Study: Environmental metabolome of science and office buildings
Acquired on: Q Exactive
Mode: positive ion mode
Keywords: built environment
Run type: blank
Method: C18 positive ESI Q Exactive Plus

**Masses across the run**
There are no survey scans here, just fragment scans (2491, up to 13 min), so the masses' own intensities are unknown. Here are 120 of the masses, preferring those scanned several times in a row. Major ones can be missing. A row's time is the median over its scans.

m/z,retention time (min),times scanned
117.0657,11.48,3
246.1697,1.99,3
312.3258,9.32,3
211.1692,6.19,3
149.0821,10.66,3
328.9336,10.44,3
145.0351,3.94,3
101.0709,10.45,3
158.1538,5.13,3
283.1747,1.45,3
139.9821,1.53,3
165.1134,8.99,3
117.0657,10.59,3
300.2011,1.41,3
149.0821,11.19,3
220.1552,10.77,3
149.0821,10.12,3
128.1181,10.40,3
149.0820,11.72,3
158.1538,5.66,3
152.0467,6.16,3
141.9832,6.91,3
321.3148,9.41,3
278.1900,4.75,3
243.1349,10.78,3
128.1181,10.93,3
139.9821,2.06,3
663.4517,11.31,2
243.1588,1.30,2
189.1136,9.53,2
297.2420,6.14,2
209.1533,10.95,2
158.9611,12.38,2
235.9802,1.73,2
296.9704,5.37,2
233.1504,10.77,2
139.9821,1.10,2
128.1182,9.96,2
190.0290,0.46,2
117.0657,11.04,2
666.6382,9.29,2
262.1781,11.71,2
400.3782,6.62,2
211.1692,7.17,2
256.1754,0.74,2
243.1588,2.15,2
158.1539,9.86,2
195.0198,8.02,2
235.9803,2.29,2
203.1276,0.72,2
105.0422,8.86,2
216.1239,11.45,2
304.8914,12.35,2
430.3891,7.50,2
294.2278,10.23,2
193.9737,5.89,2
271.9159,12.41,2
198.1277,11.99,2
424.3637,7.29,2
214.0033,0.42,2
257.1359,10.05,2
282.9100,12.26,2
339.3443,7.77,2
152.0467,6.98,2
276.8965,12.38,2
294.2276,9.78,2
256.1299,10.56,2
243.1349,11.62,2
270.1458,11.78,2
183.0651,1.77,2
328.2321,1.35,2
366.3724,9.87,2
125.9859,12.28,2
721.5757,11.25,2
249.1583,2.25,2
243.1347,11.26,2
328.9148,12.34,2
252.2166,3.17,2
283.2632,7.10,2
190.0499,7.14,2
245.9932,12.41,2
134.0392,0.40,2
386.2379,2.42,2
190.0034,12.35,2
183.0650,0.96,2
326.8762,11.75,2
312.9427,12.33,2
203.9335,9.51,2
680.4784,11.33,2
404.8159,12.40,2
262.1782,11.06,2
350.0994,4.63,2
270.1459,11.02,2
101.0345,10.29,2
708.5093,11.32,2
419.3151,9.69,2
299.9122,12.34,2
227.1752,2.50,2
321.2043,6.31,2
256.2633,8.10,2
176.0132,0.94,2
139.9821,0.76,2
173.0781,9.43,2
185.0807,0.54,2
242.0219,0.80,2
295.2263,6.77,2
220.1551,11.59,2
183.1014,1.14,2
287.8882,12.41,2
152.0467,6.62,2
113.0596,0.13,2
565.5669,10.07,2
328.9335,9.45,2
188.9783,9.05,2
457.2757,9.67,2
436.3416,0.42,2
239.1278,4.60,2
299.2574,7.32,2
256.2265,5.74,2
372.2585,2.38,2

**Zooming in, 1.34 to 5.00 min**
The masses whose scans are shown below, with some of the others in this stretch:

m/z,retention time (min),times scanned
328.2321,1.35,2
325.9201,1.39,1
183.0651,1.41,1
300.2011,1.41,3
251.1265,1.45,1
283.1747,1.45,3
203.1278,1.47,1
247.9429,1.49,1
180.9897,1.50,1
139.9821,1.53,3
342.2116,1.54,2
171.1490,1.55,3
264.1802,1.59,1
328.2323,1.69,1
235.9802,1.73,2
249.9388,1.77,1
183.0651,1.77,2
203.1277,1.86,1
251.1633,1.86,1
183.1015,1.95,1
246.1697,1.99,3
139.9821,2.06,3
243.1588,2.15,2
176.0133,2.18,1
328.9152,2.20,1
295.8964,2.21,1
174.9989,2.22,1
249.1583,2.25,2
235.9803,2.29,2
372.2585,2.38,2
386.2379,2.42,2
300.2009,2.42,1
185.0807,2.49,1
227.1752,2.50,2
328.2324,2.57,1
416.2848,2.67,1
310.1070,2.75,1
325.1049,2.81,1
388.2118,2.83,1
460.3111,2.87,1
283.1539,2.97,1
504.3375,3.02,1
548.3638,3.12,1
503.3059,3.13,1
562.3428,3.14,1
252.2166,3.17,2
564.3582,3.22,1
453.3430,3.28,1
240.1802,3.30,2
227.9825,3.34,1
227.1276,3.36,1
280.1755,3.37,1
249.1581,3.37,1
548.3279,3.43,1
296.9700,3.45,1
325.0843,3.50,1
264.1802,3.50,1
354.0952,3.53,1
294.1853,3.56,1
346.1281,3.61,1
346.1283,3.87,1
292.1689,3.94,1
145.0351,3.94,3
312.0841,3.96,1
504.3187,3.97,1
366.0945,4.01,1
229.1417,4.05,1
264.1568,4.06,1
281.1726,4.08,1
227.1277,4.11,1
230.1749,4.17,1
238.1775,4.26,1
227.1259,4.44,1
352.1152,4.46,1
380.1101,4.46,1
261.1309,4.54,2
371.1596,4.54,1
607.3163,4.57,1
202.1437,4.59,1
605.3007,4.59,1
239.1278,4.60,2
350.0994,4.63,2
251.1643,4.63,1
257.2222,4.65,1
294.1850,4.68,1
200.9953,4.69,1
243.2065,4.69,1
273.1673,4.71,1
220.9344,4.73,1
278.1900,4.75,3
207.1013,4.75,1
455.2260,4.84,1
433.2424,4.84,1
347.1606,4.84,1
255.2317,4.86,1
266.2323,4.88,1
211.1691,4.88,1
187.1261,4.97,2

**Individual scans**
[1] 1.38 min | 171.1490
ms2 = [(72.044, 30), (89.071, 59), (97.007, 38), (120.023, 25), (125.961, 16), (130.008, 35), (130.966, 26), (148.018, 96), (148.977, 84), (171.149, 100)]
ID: Composition C9H19N2O+; not identified further. A better scan would help confirm this. Much of the strong signal is not assigned to this ion.

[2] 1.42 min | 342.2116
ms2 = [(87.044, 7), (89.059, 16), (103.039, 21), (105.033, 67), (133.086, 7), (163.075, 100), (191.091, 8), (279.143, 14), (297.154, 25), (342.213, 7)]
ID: C14H32NO8+; most likely C14H28O8 as [M+NH4]+. No structure assigned. A better scan would help confirm this. (p = 0.90).
Assigned peaks: 87.044 C4H7O2+ | 89.059 C4H9O2+ | 103.039 C4H7O3+ | 105.033 C7H5O+ | 133.086 C6H13O3+ | 163.075 C10H11O2+ | 279.143 C12H23O7+ | 297.154 C12H25O8+ | 342.213 precursor

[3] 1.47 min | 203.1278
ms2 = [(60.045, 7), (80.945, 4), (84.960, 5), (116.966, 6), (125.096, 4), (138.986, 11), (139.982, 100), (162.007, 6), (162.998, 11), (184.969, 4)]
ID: Ion formula probably C10H19O4+. A better scan would help confirm this. Much of the strong signal is not assigned to this ion.

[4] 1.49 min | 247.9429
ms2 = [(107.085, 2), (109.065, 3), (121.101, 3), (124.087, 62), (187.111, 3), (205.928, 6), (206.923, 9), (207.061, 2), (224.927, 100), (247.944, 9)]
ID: Likely inorganic or metal-containing ion. A better scan would help confirm this. (p = 0.78)

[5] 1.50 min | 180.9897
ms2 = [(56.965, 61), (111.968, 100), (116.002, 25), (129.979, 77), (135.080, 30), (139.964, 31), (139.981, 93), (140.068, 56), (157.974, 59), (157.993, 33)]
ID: No confident match or formula.

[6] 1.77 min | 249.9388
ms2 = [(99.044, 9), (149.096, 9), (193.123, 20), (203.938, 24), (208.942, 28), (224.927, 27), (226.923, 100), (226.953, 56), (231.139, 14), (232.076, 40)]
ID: No confident match or formula.

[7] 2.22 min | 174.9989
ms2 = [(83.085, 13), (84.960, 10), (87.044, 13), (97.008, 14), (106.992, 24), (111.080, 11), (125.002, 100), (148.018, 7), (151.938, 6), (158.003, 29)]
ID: Unassigned.

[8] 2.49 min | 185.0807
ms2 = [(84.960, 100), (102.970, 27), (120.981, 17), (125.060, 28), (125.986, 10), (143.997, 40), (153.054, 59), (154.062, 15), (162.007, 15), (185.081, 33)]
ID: C9H13O4+; most likely C9H12O4 as [M+H]+. No structure assigned. Much of the strong signal is not assigned to this ion.

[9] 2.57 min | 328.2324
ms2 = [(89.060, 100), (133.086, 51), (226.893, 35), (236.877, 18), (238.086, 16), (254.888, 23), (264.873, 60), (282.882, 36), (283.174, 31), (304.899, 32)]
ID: Ion formula probably C14H34NO7+. Much of the strong signal is not assigned to this ion.

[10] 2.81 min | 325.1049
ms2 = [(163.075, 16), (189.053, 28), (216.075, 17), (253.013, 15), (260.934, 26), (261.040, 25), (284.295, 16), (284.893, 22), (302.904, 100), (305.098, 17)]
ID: Precursor loses HF to 305.098.

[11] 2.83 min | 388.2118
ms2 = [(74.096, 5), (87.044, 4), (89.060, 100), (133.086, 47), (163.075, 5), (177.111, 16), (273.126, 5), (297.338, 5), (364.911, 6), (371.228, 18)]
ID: Ion formula probably C22H30NO5+. (p = 0.64).
Assigned peaks: 87.044 C4H7O2+ | 163.075 C10H11O2+ | 273.126 C20H17O+

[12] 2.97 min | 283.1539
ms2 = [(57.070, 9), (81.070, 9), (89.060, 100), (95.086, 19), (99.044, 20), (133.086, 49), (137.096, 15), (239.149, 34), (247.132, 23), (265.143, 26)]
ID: Precursor loses H2O to 265.143, 2 H2O to 247.132, C6H10O4 to 137.096. Low-mass fragments fit 137.096 C9H13O+, 133.086 C6H13O3+, 99.044 C5H7O2+, 95.086 C7H11+, 89.060 C4H9O2+, 81.070 C6H9+, 57.070 C4H9+. Commonly read as 133.086 (polyethylene glycol unit), 89.060 (polyethylene glycol unit), though other structures fit.

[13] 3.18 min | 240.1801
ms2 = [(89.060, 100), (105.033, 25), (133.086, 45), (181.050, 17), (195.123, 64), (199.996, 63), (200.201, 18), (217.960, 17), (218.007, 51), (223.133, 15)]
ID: C10H26NO5+; most likely C10H22O5 as [M+NH4]+. No structure assigned.

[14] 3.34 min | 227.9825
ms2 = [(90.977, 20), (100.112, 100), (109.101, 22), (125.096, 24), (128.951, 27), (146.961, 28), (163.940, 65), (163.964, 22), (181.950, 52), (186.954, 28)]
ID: Probably not a sample metabolite as such: iron adduct ion, FeC6H8N2O4+. (p = 0.81)

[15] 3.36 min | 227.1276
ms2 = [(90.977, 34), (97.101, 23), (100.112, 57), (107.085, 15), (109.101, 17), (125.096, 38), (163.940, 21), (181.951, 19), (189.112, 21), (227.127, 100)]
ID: Composition C12H19O4+; not identified further. A better scan would help confirm this.

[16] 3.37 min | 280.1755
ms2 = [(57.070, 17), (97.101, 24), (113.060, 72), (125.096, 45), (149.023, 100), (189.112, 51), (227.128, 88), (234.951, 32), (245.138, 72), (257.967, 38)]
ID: Composition C12H26NO6+; not identified further. (p = 1.00).
Assigned peaks: 57.070 C4H9+ | 97.101 C7H13+ | 113.060 C6H9O2+ | 125.096 C8H13O+ | 189.112 C9H17O4+ | 227.128 C12H19O4+ | 245.138 C12H21O5+

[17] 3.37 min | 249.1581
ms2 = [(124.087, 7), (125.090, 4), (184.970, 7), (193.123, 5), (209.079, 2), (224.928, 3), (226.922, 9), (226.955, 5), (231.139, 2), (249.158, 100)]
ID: No confident match or formula.

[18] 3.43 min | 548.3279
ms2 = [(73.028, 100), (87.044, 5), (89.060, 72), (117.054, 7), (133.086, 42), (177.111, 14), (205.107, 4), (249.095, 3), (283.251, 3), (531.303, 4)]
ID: C23H50NO13+; most likely C23H46O13 as [M+NH4]+. No structure assigned. (p = 0.88). Class: Carboxylic acids and derivatives.
Chance of each structure for C23H46O13 [M+NH4]+: O=COCCOCCOCCOCCOCCOCCOCCOCCOCCOCCOCCO (in silico), p=0.20 | other, p=0.80
Assigned peaks: 73.028 C3H5O2+ | 87.044 C4H7O2+ | 89.060 C4H9O2+ | 117.054 C5H9O3+ | 133.086 C6H13O3+ | 177.111 C8H17O4+ | 205.107 C9H17O5+

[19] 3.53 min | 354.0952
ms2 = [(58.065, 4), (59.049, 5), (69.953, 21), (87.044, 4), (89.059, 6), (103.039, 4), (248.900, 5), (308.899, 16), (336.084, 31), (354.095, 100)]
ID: Precursor loses H2O to 336.084. Low-mass fragments fit 103.039 C4H7O3+, 89.059 C4H9O2+, 87.044 C4H7O2+, 59.049 C3H7O+, 58.065 C3H8N+. Commonly read as 89.059 (polyethylene glycol unit), though other structures fit.

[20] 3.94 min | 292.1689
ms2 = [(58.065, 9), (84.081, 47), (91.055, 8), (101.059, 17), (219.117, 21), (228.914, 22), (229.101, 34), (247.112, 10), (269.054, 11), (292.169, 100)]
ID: C20H22NO+; most likely C20H21NO as [M+H]+. No structure assigned. (p = 0.86).
Chance of each structure for C20H21NO [M+H]+: CN(C)CCC=C1c2ccccc2C2OC2c2ccccc21, p=0.22 | CN(C)CCC=C1c2ccccc2CC(=O)c2ccccc21 (in silico), p=0.06 | CN(C)CC1CC2=C(O1)c1ccccc1Cc1ccccc12, p=0.03 | other, p=0.69
Assigned peaks: 58.065 C3H8N+ | 84.081 C5H10N+ | 91.055 C7H7+ | 219.117 C17H15+ | 229.101 C18H13+ | 247.112 C18H15O+ | 292.169 precursor

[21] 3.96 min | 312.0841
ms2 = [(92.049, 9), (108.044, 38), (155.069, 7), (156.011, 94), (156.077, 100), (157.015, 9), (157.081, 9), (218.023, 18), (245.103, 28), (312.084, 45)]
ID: Tentatively Sulfadimethoxine, COc1cc(NS(=O)(=O)c2ccc(N)cc2)nc(OC)n1 or a related isomer (C12H14N4O4S, [M+H]+). The selected precursor is its M+1 isotope peak. (p = 0.55)

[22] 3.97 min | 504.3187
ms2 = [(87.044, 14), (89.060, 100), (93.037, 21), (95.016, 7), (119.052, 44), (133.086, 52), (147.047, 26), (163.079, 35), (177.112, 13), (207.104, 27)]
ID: Low-mass fragments fit 133.086 C6H13O3+, 89.060 C4H9O2+, 87.044 C4H7O2+. Commonly read as 133.086 (polyethylene glycol unit), 89.060 (polyethylene glycol unit), though other structures fit.

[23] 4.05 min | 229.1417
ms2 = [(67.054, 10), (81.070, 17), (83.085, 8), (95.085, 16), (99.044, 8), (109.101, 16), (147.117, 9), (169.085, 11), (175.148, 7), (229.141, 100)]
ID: Low-mass fragments fit 109.101 C8H13+, 99.044 C5H7O2+, 95.085 C7H11+, 83.085 C6H11+, 81.070 C6H9+, 67.054 C5H7+.

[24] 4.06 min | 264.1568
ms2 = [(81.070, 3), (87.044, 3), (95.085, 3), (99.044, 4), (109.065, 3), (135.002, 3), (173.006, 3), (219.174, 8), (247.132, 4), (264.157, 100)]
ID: Composition C13H23NNaO3+; not identified further. Another ion of the same compound would help confirm this. (p = 0.91).
Assigned peaks: 81.070 C6H9+ | 87.044 C4H7O2+ | 95.085 C7H11+ | 99.044 C5H7O2+ | 109.065 C7H9O+ | 264.157 precursor

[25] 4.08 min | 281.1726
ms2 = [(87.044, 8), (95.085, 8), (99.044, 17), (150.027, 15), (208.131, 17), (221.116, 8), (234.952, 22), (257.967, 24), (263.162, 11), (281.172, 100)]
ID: Ion formula probably C14H26NaO4+. Another ion of the same compound would help confirm this.

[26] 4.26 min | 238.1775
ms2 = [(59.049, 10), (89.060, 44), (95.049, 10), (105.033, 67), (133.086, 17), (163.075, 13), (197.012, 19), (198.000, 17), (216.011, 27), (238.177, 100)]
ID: Composition C12H25NNaO2+; not identified further. Another ion of the same compound would help confirm this.

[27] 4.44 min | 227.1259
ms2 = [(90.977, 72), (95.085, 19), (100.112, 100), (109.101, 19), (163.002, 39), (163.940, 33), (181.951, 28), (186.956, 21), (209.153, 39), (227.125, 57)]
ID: Ion formula probably C10H20NaO4+. The call may need more than this one scan. Much of the strong signal is not assigned to this ion.

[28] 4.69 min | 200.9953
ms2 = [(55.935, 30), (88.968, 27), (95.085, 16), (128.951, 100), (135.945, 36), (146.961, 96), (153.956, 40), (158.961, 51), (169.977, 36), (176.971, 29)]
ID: Likely inorganic or metal-containing ion. (p = 0.80)

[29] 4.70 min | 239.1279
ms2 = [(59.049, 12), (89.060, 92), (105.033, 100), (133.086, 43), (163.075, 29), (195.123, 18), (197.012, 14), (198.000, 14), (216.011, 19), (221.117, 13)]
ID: C13H19O4+; most likely C13H18O4 as [M+H]+. No structure assigned. (p = 0.78).
Assigned peaks: 59.049 C3H7O+ | 89.060 C4H9O2+ | 105.033 C7H5O+ | 133.086 C6H13O3+ | 163.075 C10H11O2+ | 221.117 C13H17O3+

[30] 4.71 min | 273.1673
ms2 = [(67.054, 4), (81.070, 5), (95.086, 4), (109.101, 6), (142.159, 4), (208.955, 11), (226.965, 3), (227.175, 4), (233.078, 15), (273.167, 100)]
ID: Low-mass fragments fit 142.159 C9H20N+, 109.101 C8H13+, 95.086 C7H11+, 81.070 C6H9+, 67.054 C5H7+.

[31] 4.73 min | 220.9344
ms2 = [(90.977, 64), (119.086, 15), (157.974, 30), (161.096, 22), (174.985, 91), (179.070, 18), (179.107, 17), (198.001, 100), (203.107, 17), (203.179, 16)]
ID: Unassigned.

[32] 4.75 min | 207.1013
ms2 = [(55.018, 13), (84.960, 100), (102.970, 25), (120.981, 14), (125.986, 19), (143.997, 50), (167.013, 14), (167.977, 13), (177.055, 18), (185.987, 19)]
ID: Probably not a sample metabolite as such: calcium adduct ion, CaC6H19N2O3+. (p = 0.69)

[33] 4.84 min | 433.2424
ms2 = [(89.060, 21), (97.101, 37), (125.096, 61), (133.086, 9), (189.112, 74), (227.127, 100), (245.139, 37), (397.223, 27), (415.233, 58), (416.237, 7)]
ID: Probably not a sample metabolite as such: magnesium adduct ion, MgC18H39N3O5S+. (p = 0.54)

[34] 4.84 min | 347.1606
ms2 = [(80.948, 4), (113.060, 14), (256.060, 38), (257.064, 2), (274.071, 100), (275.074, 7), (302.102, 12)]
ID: Formula candidates: C18H23N2O5+, score 0.14. Precursor loses C2H7N to 302.102. Low-mass fragments fit 113.060 C6H9O2+.

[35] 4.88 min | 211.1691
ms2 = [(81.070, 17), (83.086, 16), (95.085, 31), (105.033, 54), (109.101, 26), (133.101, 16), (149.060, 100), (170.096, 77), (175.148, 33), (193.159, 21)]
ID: Composition C13H23O2+; not identified further.

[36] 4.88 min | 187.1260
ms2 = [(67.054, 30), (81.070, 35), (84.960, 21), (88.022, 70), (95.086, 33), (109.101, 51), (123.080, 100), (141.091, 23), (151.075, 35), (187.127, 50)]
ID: Ion formula probably C9H19N2S+. (p = 0.55).
Chance of each structure for C9H18N2S [M+H]+: 3-cyclohexyl-1,1-dimethylthiourea, CN(C)C(=S)NC1CCCCC1, p=0.37 | other, p=0.63
Assigned peaks: 67.054 C5H7+ | 81.070 C6H9+ | 88.022 C3H6NS+ | 95.086 C7H11+ | 109.101 C8H13+ | 187.127 precursor

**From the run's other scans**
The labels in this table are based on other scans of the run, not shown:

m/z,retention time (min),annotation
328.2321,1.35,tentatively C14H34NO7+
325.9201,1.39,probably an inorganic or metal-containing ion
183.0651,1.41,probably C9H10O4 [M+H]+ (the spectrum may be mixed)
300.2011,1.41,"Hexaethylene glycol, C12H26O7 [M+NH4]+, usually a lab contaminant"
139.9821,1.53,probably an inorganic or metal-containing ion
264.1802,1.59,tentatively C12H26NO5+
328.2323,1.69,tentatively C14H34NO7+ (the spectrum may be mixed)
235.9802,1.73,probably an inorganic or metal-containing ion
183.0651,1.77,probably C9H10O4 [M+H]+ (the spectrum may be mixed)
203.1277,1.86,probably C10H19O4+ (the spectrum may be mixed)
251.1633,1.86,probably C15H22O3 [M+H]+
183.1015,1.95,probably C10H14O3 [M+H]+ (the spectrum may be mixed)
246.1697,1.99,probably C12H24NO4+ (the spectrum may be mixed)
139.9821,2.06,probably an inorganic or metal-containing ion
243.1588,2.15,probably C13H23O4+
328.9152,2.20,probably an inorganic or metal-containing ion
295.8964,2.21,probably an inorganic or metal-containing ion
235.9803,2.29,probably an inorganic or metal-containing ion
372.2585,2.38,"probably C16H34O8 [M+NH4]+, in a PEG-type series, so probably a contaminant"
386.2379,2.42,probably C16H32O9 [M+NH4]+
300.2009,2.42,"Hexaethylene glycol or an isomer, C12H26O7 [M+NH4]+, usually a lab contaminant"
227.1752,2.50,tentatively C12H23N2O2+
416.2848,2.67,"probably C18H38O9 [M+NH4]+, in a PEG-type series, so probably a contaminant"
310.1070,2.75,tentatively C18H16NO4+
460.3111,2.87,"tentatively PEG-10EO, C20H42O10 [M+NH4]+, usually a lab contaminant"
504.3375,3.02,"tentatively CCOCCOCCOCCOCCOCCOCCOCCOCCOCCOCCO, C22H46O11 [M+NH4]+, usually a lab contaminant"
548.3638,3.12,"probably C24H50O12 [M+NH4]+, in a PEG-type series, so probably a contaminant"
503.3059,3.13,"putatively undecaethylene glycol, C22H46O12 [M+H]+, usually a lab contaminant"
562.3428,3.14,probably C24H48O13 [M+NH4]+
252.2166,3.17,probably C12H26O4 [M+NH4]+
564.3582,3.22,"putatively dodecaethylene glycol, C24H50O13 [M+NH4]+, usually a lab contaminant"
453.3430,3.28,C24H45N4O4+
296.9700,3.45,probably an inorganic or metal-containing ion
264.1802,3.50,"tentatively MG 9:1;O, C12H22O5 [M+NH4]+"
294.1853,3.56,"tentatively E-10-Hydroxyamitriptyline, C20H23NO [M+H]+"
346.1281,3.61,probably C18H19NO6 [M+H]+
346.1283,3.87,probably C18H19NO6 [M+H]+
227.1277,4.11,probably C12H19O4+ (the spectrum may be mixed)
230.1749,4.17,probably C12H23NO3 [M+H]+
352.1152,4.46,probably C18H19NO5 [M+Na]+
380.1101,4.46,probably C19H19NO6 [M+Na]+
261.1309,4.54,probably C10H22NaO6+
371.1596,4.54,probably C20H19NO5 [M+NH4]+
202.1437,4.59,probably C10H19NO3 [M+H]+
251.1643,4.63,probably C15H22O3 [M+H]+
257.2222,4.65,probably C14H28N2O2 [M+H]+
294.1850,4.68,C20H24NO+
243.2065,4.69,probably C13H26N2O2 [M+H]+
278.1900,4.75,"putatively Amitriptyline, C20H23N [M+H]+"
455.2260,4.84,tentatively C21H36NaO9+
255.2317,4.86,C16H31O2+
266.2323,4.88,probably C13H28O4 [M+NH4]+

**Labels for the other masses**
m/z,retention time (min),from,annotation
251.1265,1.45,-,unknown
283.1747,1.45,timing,"probably [M+H]+ of the molecule that gives 300.2011 (Hexaethylene glycol), usually a lab contaminant"
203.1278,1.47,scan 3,tentatively C10H19O4+ (the spectrum may be mixed)
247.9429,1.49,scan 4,probably an inorganic or metal-containing ion
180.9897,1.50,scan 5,unknown
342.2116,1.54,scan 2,probably C14H28O8 [M+NH4]+
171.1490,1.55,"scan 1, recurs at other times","probably C9H19N2O+ (the spectrum may be mixed) (perhaps background, or a peak's tail)"
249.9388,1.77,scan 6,unknown
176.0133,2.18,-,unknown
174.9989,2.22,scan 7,unknown
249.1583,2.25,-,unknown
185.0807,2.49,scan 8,probably C9H12O4 [M+H]+ (the spectrum may be mixed)
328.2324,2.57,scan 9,"tentatively C14H34NO7+ (the spectrum may be mixed), in a PEG-type series, so probably a contaminant"
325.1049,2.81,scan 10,unknown
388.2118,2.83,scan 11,tentatively C22H30NO5+
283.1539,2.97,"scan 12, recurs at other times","unknown (perhaps background, or a peak's tail)"
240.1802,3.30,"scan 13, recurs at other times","probably C10H22O5 [M+NH4]+ (perhaps background, or a peak's tail)"
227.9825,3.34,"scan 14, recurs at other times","probably an iron adduct ion (perhaps background, or a peak's tail)"
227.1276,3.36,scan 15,probably C12H19O4+
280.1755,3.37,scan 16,C12H26NO6+
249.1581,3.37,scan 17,unknown
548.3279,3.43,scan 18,probably C23H46O13 [M+NH4]+
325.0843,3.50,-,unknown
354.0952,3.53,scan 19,unknown
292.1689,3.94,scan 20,probably C20H21NO [M+H]+
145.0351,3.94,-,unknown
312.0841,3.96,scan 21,perhaps an isotope peak of C12H15N4O4S+
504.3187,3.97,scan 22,unknown
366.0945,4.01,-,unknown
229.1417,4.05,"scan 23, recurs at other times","unknown (perhaps background, or a peak's tail)"
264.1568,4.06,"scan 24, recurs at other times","probably C13H23NNaO3+ (perhaps background, or a peak's tail)"
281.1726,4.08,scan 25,tentatively C14H26NaO4+
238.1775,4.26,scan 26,probably C12H25NNaO2+
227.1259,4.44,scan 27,tentatively C10H20NaO4+ (the spectrum may be mixed)
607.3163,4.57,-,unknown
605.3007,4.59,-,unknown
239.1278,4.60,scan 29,probably C13H18O4 [M+H]+
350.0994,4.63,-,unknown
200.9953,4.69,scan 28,probably an inorganic or metal-containing ion
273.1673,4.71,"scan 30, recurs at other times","unknown (perhaps background, or a peak's tail)"
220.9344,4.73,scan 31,unknown
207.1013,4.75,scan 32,probably a calcium adduct ion
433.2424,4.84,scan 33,probably a magnesium adduct ion
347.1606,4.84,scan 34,unknown
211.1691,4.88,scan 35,probably C13H23O2+
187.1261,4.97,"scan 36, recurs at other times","tentatively C9H19N2S+ (perhaps background, or a peak's tail)"

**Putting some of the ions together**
- At 1.41 min, 2 masses probably come from one molecule, Hexaethylene glycol (C12H26O7), usually a lab contaminant: 300.2011 [M+NH4]+ and 283.1747 [M+H]+.